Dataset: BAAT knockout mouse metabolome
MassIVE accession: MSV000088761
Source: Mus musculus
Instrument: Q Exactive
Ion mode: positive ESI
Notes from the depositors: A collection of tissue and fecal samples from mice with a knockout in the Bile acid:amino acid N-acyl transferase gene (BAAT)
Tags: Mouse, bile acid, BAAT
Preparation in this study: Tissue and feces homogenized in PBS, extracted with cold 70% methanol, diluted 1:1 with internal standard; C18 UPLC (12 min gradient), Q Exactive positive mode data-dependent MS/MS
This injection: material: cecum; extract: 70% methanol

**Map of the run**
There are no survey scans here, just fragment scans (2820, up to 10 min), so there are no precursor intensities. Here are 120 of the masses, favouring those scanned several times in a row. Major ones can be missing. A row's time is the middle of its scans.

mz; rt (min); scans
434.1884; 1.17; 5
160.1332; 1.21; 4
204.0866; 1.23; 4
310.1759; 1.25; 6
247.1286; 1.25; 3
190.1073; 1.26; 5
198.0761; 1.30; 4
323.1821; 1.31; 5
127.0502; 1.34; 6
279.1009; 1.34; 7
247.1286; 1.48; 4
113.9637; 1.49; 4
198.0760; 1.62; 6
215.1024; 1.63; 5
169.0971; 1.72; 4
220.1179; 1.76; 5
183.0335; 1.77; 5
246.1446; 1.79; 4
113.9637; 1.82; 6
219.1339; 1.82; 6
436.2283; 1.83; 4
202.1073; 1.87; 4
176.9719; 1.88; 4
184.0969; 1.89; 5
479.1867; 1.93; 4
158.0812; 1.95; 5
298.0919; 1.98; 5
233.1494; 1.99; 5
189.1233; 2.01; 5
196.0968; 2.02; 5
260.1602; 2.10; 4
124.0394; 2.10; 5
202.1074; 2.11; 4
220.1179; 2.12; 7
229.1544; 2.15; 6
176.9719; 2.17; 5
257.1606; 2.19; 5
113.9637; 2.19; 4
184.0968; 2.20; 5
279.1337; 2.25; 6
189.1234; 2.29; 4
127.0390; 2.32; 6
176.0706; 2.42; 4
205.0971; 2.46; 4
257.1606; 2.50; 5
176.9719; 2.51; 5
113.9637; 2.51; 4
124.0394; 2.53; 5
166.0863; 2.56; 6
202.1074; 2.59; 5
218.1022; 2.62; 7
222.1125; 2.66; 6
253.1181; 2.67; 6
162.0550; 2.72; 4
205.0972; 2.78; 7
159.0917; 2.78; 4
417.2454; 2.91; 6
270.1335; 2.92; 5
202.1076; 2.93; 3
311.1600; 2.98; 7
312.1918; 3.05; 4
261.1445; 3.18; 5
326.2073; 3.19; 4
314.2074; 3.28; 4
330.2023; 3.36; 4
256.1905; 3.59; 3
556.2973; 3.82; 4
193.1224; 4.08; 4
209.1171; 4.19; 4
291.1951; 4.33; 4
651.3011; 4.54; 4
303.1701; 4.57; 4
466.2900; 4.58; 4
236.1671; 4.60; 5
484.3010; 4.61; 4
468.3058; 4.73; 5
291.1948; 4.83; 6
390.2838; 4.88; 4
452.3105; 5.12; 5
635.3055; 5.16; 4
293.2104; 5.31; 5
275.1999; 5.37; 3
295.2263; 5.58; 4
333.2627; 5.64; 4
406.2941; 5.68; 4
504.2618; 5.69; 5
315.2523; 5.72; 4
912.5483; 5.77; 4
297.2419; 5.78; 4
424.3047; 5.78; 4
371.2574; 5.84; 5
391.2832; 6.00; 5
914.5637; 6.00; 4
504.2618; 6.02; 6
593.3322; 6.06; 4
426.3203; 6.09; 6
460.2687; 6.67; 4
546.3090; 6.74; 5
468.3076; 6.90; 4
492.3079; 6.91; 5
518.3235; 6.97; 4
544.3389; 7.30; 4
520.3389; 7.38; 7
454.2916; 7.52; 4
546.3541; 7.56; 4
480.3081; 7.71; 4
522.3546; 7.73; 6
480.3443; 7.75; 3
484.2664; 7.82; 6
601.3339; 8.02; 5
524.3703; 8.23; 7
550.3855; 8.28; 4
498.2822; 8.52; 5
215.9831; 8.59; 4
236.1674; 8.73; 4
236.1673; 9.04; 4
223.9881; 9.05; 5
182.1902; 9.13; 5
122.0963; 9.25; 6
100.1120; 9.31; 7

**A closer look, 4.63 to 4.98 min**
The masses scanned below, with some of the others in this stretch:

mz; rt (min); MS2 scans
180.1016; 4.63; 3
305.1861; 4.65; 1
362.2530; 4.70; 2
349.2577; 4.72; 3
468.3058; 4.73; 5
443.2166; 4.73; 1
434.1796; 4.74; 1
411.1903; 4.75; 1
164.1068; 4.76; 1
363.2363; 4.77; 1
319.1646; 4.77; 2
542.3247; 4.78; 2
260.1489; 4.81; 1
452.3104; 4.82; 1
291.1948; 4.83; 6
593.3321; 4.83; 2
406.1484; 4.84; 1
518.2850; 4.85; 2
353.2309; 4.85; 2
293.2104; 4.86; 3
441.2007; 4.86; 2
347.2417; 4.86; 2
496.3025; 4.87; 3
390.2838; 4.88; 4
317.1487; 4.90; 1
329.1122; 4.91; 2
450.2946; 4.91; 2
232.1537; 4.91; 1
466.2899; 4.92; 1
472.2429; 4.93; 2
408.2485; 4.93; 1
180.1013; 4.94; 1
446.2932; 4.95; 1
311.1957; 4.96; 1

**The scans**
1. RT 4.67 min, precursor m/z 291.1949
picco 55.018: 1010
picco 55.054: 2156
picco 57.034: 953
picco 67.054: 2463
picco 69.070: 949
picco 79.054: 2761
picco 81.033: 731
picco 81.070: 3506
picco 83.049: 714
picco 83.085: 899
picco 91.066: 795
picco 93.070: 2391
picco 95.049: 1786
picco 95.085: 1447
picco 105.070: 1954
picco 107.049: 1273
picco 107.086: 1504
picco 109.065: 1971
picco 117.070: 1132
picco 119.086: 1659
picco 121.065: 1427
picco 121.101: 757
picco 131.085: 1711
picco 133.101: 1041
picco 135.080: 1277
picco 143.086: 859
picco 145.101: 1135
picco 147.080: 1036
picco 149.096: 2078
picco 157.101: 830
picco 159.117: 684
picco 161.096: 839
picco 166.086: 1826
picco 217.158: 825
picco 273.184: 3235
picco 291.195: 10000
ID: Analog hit: FA 18:4;O | [M+H]+ | delta -2.0157 | -H2. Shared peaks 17, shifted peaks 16. Formula C18H26O3, [M+H]+. The formula is firmer than the structure.
Assigned peaks: m/z 55.018 C3H3O+ | m/z 55.054 C4H7+ | m/z 67.054 C5H7+ | m/z 69.070 C5H9+ | m/z 79.054 C6H7+ | m/z 81.033 C5H5O+ | m/z 81.070 C6H9+ | m/z 83.049 C5H7O+ | m/z 83.085 C6H11+ | m/z 93.070 C7H9+ | m/z 95.049 C6H7O+ | m/z 95.085 C7H11+ | m/z 105.070 C8H9+ | m/z 107.049 C7H7O+ | m/z 107.086 C8H11+ | m/z 109.065 C7H9O+ | m/z 117.070 C9H9+ | m/z 119.086 C9H11+ | m/z 121.065 C8H9O+ | m/z 121.101 C9H13+ | m/z 131.085 C10H11+ | m/z 133.101 C10H13+ | m/z 135.080 C9H11O+ | m/z 143.086 C11H11+ | m/z 145.101 C11H13+ | m/z 147.080 C10H11O+ | m/z 149.096 C10H13O+ | m/z 157.101 C12H13+ | m/z 159.117 C12H15+ | m/z 161.096 C11H13O+ | m/z 273.184 C18H25O2+ (loss of H2O) | m/z 291.195 C18H27O3+ (precursor)

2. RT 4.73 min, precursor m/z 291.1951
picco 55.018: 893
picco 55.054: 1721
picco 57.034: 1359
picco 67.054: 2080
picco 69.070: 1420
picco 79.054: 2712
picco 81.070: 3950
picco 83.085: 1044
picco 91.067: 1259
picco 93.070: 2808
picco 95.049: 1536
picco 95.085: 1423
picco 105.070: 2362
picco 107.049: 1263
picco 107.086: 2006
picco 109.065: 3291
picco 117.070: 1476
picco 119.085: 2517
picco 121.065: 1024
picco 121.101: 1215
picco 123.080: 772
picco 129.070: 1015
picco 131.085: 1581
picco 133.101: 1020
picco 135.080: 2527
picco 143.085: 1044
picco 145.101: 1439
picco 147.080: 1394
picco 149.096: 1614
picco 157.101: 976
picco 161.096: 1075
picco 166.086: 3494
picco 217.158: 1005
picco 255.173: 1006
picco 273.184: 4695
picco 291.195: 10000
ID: The ion is C18H27O3+. May be an in-source fragment. Estimated probability 1.00.
Assigned peaks: m/z 55.018 C3H3O+ | m/z 55.054 C4H7+ | m/z 57.034 C3H5O+ | m/z 67.054 C5H7+ | m/z 69.070 C5H9+ | m/z 79.054 C6H7+ | m/z 81.070 C6H9+ | m/z 83.085 C6H11+ | m/z 93.070 C7H9+ | m/z 95.049 C6H7O+ | m/z 95.085 C7H11+ | m/z 105.070 C8H9+ | m/z 107.049 C7H7O+ | m/z 107.086 C8H11+ | m/z 109.065 C7H9O+ | m/z 117.070 C9H9+ | m/z 119.085 C9H11+ | m/z 121.065 C8H9O+ | m/z 121.101 C9H13+ | m/z 123.080 C8H11O+ | m/z 129.070 C10H9+ | m/z 131.085 C10H11+ | m/z 133.101 C10H13+ | m/z 135.080 C9H11O+ | m/z 143.085 C11H11+ | m/z 145.101 C11H13+ | m/z 147.080 C10H11O+ | m/z 149.096 C10H13O+ | m/z 157.101 C12H13+ | m/z 161.096 C11H13O+ | m/z 217.158 C15H21O+ (loss of C3H6O2) | m/z 255.173 C18H23O+ (loss of 2 H2O) | m/z 273.184 C18H25O2+ (loss of H2O) | m/z 291.195 C18H27O3+ (precursor)

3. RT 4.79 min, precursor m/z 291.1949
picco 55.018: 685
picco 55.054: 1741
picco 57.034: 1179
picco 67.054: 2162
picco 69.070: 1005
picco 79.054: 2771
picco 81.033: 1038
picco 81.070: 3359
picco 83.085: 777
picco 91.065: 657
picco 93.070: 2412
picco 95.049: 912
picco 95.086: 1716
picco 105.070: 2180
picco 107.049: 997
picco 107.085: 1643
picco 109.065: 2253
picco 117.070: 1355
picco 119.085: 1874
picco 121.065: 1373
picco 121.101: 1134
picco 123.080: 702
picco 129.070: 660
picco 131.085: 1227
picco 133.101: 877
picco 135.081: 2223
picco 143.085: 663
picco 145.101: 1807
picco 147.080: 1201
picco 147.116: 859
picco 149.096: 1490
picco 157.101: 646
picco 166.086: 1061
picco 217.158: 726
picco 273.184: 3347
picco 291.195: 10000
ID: Level 3: related to FA 18:4;O, with -H2 (-2.0157 Da). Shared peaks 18, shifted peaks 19. So [M+H]+ of C18H26O3. Suggests two fewer hydrogens (one more ring or double bond). The scaffold is a hypothesis.
Assigned peaks: m/z 55.018 C3H3O+ | m/z 55.054 C4H7+ | m/z 67.054 C5H7+ | m/z 69.070 C5H9+ | m/z 79.054 C6H7+ | m/z 81.033 C5H5O+ | m/z 81.070 C6H9+ | m/z 83.085 C6H11+ | m/z 93.070 C7H9+ | m/z 95.049 C6H7O+ | m/z 95.086 C7H11+ | m/z 105.070 C8H9+ | m/z 107.049 C7H7O+ | m/z 107.085 C8H11+ | m/z 109.065 C7H9O+ | m/z 117.070 C9H9+ | m/z 119.085 C9H11+ | m/z 121.065 C8H9O+ | m/z 121.101 C9H13+ | m/z 123.080 C8H11O+ | m/z 129.070 C10H9+ | m/z 131.085 C10H11+ | m/z 133.101 C10H13+ | m/z 135.081 C9H11O+ | m/z 143.085 C11H11+ | m/z 145.101 C11H13+ | m/z 147.080 C10H11O+ | m/z 147.116 C11H15+ | m/z 149.096 C10H13O+ | m/z 157.101 C12H13+ | m/z 273.184 C18H25O2+ (loss of H2O) | m/z 291.195 C18H27O3+ (precursor)

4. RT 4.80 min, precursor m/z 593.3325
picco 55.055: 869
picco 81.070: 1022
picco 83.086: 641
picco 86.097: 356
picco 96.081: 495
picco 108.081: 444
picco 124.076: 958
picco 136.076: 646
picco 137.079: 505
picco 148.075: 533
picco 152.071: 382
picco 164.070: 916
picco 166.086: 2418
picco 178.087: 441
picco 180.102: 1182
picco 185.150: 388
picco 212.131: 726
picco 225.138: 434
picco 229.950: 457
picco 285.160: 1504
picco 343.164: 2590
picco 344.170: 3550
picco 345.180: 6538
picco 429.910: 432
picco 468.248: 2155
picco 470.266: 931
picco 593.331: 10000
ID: Likely formula C33H44N4O6 ([M+H]+, ion C33H45N4O6+). Estimated probability 0.94.
Assigned peaks: m/z 55.055 C4H7+ | m/z 81.070 C6H9+ | m/z 83.086 C6H11+ | m/z 86.097 C5H12N+ | m/z 96.081 C6H10N+ | m/z 108.081 C7H10N+ | m/z 124.076 C7H10NO+ | m/z 136.076 C8H10NO+ | m/z 148.075 C9H10NO+ | m/z 152.071 C8H10NO2+ | m/z 164.070 C9H10NO2+ | m/z 166.086 C9H12NO2+ | m/z 180.102 C10H14NO2+ | m/z 212.131 C14H16N2+• | m/z 225.138 C15H17N2+ | m/z 285.160 C17H21N2O2+ | m/z 343.164 C19H23N2O4+ | m/z 344.170 C14H24N4O6+• | m/z 345.180 C19H25N2O4+ | m/z 468.248 C26H34N3O5+ | m/z 593.331 C33H45N4O6+ (precursor)
Chance of each structure for C33H44N4O6 [M+H]+: Urobilinogen, CCC1=C(C)C(Cc2[nH]c(Cc3[nH]c(CC4NC(=O)C(C)=C4CC)c(C)c3CCC(=O)O)c(CCC(=O)O)c2C)NC1=O: 0.52 | CCC1=C(C)C(Cc2[nH]c(Cc3[nH]c(CC4NC(=O)C(CC)=C4C)c(C)c3CCC(=O)O)c(CCC(=O)O)c2C)NC1=O: 0.04 | not listed: 0.44

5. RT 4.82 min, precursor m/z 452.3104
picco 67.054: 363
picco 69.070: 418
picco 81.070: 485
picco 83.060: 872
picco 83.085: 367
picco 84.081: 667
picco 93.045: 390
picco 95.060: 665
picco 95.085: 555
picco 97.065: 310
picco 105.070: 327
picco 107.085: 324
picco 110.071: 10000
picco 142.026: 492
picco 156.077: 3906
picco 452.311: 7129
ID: The ion is C24H42N3O5+. Estimated probability 1.00. Class: Carboxylic acids and derivatives.
Assigned peaks: m/z 69.070 C5H9+ | m/z 81.070 C6H9+ | m/z 83.060 C4H7N2+ | m/z 84.081 C5H10N+ | m/z 95.060 C5H7N2+ | m/z 95.085 C7H11+ | m/z 110.071 C5H8N3+ | m/z 156.077 C6H10N3O2+ | m/z 452.311 C24H42N3O5+ (precursor)

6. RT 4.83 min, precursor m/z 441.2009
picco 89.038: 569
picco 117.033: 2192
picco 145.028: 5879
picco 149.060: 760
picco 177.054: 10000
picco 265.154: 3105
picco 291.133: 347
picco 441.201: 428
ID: C24H28N2O6, [M+H]+: Diferuloyl putrescine or an isomer (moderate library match). COc1cc(C=CC(=O)NCCCCNC(=O)C=Cc2ccc(O)c(OC)c2)ccc1O.
Assigned peaks: m/z 117.033 C8H5O+ | m/z 145.028 C9H5O2+ | m/z 149.060 C9H9O2+ | m/z 177.054 C10H9O3+ | m/z 265.154 C14H21N2O3+ | m/z 441.201 C24H29N2O6+ (precursor)

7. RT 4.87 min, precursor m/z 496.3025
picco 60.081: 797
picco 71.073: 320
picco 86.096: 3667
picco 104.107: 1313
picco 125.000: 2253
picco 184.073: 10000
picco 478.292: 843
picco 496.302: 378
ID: [M+H]+ of PC 15:0, C23H46NO8P. Estimated probability 0.95.
Assigned peaks: m/z 60.081 C3H10N+ | m/z 86.096 C5H12N+ | m/z 104.107 C5H14NO+ | m/z 125.000 C2H6O4P+ | m/z 184.073 C5H15NO4P+ | m/z 478.292 C23H45NO7P+ (loss of H2O) | m/z 496.302 C23H47NO8P+ (precursor)

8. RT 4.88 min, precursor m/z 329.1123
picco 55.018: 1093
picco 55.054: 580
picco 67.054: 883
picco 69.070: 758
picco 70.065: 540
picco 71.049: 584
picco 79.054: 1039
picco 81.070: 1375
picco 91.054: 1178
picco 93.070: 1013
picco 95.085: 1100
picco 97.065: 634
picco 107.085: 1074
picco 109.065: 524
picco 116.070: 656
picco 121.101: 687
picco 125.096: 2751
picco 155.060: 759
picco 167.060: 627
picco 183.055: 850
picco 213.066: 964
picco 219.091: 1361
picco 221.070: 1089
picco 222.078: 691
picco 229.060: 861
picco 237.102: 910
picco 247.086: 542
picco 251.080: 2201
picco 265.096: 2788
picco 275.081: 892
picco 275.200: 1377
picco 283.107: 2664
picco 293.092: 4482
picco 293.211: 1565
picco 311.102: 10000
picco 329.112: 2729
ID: Likely formula C17H16N2O5 ([M+H]+, ion C17H17N2O5+). Estimated probability 0.93.
Assigned peaks: m/z 55.018 C3H3O+ | m/z 55.054 C4H7+ | m/z 67.054 C5H7+ | m/z 69.070 C5H9+ | m/z 70.065 C4H8N+ | m/z 71.049 C4H7O+ | m/z 79.054 C6H7+ | m/z 81.070 C6H9+ | m/z 91.054 C7H7+ | m/z 93.070 C7H9+ | m/z 95.085 C7H11+ | m/z 97.065 C6H9O+ | m/z 107.085 C8H11+ | m/z 109.065 C7H9O+ | m/z 116.070 C5H10NO2+ | m/z 121.101 C9H13+ | m/z 155.060 C10H7N2+ | m/z 167.060 C11H7N2+ | m/z 183.055 C11H7N2O+ | m/z 213.066 C12H9N2O2+ | m/z 219.091 C15H11N2+ | m/z 221.070 C14H9N2O+ | m/z 229.060 C12H9N2O3+ | m/z 237.102 C15H13N2O+ (loss of C2H4O4) | m/z 247.086 C16H11N2O+ | m/z 251.080 C15H11N2O2+ (loss of C2H6O3) | m/z 265.096 C16H13N2O2+ (loss of CH2O2 + H2O) | m/z 275.081 C17H11N2O2+ (loss of 3 H2O) | m/z 283.107 C16H15N2O3+ (loss of CH2O2) | m/z 293.092 C17H13N2O3+ (loss of 2 H2O) | m/z 311.102 C17H15N2O4+ (loss of H2O) | m/z 329.112 C17H17N2O5+ (precursor)
Chance of each structure for C17H16N2O5 [M+H]+: O=C(O)c1cc2c([nH]c3ccccc32)c(C(=O)CCC(O)CO)n1 (in silico): 0.19 | O=C(O)CCCC(O)c1nc(C(=O)O)cc2c1[nH]c1ccccc12 (in silico): 0.03 | not listed: 0.78

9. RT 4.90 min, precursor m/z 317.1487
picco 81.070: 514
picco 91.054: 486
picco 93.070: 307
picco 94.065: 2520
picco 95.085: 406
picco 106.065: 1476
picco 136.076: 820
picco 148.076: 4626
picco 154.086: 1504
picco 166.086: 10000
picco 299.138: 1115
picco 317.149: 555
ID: Likely formula C17H20N2O4 ([M+H]+, ion C17H21N2O4+). Estimated probability 0.91.
Assigned peaks: m/z 81.070 C6H9+ | m/z 91.054 C7H7+ | m/z 94.065 C6H8N+ | m/z 95.085 C7H11+ | m/z 106.065 C7H8N+ | m/z 136.076 C8H10NO+ | m/z 148.076 C9H10NO+ | m/z 154.086 C8H12NO2+ | m/z 166.086 C9H12NO2+ | m/z 299.138 C17H19N2O3+ (loss of H2O) | m/z 317.149 C17H21N2O4+ (precursor)

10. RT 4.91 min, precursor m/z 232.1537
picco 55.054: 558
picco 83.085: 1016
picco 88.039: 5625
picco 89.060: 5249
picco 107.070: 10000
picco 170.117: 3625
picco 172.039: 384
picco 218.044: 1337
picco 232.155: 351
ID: The ion is C11H22NO4+. Estimated probability 1.00.
Assigned peaks: m/z 55.054 C4H7+ | m/z 83.085 C6H11+ | m/z 88.039 C3H6NO2+ | m/z 89.060 C4H9O2+ | m/z 107.070 C4H11O3+ | m/z 170.117 C9H16NO2+ (loss of C2H6O2) | m/z 232.155 C11H22NO4+ (precursor)

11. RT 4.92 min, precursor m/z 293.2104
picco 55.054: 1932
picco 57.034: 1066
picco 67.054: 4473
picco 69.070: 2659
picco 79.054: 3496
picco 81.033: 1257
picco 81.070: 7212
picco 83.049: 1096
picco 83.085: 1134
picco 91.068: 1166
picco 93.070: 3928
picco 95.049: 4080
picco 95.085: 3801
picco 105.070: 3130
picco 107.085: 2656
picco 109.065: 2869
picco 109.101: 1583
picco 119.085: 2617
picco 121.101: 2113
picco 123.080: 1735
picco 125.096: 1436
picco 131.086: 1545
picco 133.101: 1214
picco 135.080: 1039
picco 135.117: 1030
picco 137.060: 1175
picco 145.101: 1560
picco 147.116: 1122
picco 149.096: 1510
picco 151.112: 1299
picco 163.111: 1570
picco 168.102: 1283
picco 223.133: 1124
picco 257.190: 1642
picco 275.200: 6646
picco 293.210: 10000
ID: The ion is C18H29O3+. Estimated probability 1.00. Class: Fatty Acyls.
Assigned peaks: m/z 55.054 C4H7+ | m/z 57.034 C3H5O+ | m/z 67.054 C5H7+ | m/z 69.070 C5H9+ | m/z 79.054 C6H7+ | m/z 81.033 C5H5O+ | m/z 81.070 C6H9+ | m/z 83.049 C5H7O+ | m/z 83.085 C6H11+ | m/z 93.070 C7H9+ | m/z 95.049 C6H7O+ | m/z 95.085 C7H11+ | m/z 105.070 C8H9+ | m/z 107.085 C8H11+ | m/z 109.065 C7H9O+ | m/z 109.101 C8H13+ | m/z 119.085 C9H11+ | m/z 121.101 C9H13+ | m/z 123.080 C8H11O+ | m/z 125.096 C8H13O+ | m/z 131.086 C10H11+ | m/z 133.101 C10H13+ | m/z 135.080 C9H11O+ | m/z 135.117 C10H15+ | m/z 137.060 C8H9O2+ | m/z 145.101 C11H13+ | m/z 147.116 C11H15+ | m/z 149.096 C10H13O+ | m/z 151.112 C10H15O+ | m/z 163.111 C11H15O+ | m/z 223.133 C13H19O3+ (loss of C5H10) | m/z 257.190 C18H25O+ (loss of 2 H2O) | m/z 275.200 C18H27O2+ (loss of H2O) | m/z 293.210 C18H29O3+ (precursor)

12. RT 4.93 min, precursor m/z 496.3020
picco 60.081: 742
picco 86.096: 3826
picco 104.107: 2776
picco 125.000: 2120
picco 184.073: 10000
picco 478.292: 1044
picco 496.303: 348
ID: [M+H]+ of PC 15:0, C23H46NO8P. Estimated probability 0.95.
Assigned peaks: m/z 60.081 C3H10N+ | m/z 86.096 C5H12N+ | m/z 104.107 C5H14NO+ | m/z 125.000 C2H6O4P+ | m/z 184.073 C5H15NO4P+ | m/z 478.292 C23H45NO7P+ (loss of H2O) | m/z 496.303 C23H47NO8P+ (precursor)

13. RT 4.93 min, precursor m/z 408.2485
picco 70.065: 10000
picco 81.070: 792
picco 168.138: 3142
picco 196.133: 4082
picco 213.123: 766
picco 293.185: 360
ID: Likely formula C21H33N3O5 ([M+H]+, ion C21H34N3O5+). Estimated probability 0.99.
Assigned peaks: m/z 70.065 C4H8N+ | m/z 81.070 C6H9+ | m/z 168.138 C10H18NO+ | m/z 196.133 C11H18NO2+ | m/z 213.123 C10H17N2O3+
Chance of each structure for C21H33N3O5 [M+H]+: CC(C)CCC(=O)N1CCCC1C(=O)N1CCCC1C(=O)N1CCCC1C(=O)O (in silico): 0.20 | not listed: 0.80

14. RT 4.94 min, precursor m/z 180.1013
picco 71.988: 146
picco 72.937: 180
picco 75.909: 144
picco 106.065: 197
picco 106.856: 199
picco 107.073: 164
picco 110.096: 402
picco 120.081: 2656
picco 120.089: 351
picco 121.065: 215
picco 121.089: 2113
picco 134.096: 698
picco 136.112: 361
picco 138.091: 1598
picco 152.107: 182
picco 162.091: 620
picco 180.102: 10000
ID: The ion is C10H14NO2+. Estimated probability 1.00.
Assigned peaks: m/z 106.065 C7H8N+ (loss of C3H6O2) | m/z 110.096 C7H12N+ (loss of C3H2O2) | m/z 120.081 C8H10N+ (loss of C2H4O2) | m/z 121.065 C8H9O+ (loss of C2H5NO) | m/z 121.089 C8H11N+• | m/z 134.096 C9H12N+ (loss of CH2O2) | m/z 136.112 C9H14N+ (loss of CO2) | m/z 138.091 C8H12NO+ (loss of C2H2O) | m/z 152.107 C9H14NO+ (loss of CO) | m/z 162.091 C10H12NO+ (loss of H2O) | m/z 180.102 C10H14NO2+ (precursor)

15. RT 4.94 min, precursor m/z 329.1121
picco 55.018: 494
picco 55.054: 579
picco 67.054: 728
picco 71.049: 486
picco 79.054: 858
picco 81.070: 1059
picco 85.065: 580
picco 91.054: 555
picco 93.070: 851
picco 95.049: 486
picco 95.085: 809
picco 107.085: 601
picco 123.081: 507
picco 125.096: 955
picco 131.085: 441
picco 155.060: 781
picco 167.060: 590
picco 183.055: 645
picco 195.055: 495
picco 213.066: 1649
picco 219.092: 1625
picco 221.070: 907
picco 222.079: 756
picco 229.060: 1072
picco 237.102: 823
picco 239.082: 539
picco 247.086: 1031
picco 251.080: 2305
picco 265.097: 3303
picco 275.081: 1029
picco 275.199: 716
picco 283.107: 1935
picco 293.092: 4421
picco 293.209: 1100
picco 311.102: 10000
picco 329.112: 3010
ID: Likely formula C17H16N2O5 ([M+H]+, ion C17H17N2O5+). Estimated probability 0.94. Class: Harmala alkaloids.
Assigned peaks: m/z 55.018 C3H3O+ | m/z 55.054 C4H7+ | m/z 67.054 C5H7+ | m/z 71.049 C4H7O+ | m/z 79.054 C6H7+ | m/z 81.070 C6H9+ | m/z 85.065 C5H9O+ | m/z 91.054 C7H7+ | m/z 93.070 C7H9+ | m/z 95.049 C6H7O+ | m/z 95.085 C7H11+ | m/z 107.085 C8H11+ | m/z 123.081 C8H11O+ | m/z 131.085 C10H11+ | m/z 155.060 C10H7N2+ | m/z 167.060 C11H7N2+ | m/z 183.055 C11H7N2O+ | m/z 195.055 C12H7N2O+ | m/z 213.066 C12H9N2O2+ | m/z 219.092 C15H11N2+ | m/z 221.070 C14H9N2O+ | m/z 229.060 C12H9N2O3+ | m/z 237.102 C15H13N2O+ (loss of C2H4O4) | m/z 239.082 C14H11N2O2+ (loss of C3H6O3) | m/z 247.086 C16H11N2O+ | m/z 251.080 C15H11N2O2+ (loss of C2H6O3) | m/z 265.097 C16H13N2O2+ (loss of CH2O2 + H2O) | m/z 275.081 C17H11N2O2+ (loss of 3 H2O) | m/z 283.107 C16H15N2O3+ (loss of CH2O2) | m/z 293.092 C17H13N2O3+ (loss of 2 H2O) | m/z 311.102 C17H15N2O4+ (loss of H2O) | m/z 329.112 C17H17N2O5+ (precursor)
Chance of each structure for C17H16N2O5 [M+H]+: O=C(O)c1cc2c([nH]c3ccccc32)c(C(=O)CCC(O)CO)n1 (in silico): 0.19 | O=C(O)CCCC(O)c1nc(C(=O)O)cc2c1[nH]c1ccccc12 (in silico): 0.03 | not listed: 0.78

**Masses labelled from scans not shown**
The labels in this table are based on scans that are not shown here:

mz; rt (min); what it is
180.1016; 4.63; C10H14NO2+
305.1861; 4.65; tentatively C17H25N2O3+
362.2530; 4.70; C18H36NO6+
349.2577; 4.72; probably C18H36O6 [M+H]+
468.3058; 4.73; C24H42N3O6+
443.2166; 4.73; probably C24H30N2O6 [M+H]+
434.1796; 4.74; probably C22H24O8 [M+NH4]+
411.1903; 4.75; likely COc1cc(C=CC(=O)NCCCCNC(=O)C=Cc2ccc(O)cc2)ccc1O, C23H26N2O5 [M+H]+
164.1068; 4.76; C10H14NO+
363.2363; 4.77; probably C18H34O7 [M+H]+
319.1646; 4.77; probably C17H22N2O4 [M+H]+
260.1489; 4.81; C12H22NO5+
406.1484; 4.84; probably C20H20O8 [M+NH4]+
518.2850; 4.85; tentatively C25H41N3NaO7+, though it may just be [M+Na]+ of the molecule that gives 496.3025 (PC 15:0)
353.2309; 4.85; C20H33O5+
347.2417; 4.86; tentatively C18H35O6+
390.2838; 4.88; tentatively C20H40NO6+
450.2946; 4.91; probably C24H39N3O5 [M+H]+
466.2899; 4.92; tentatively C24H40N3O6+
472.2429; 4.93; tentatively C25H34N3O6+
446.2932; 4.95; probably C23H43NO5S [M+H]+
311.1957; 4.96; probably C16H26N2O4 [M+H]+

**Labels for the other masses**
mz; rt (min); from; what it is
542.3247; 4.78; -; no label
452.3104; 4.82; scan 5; C24H42N3O5+
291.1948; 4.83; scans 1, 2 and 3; probably C18H26O3 [M+H]+
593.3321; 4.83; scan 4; probably C33H44N4O6 [M+H]+
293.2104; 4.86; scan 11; C18H29O3+
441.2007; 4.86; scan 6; tentatively Diferuloyl putrescine or an isomer, C24H28N2O6 [M+H]+
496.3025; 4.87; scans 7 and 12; PC 15:0, C23H46NO8P [M+H]+
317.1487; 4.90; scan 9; probably C17H20N2O4 [M+H]+
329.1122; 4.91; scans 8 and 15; probably C17H16N2O5 [M+H]+
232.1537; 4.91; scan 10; C11H22NO4+
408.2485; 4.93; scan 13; probably C21H33N3O5 [M+H]+
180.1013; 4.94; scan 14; C10H14NO2+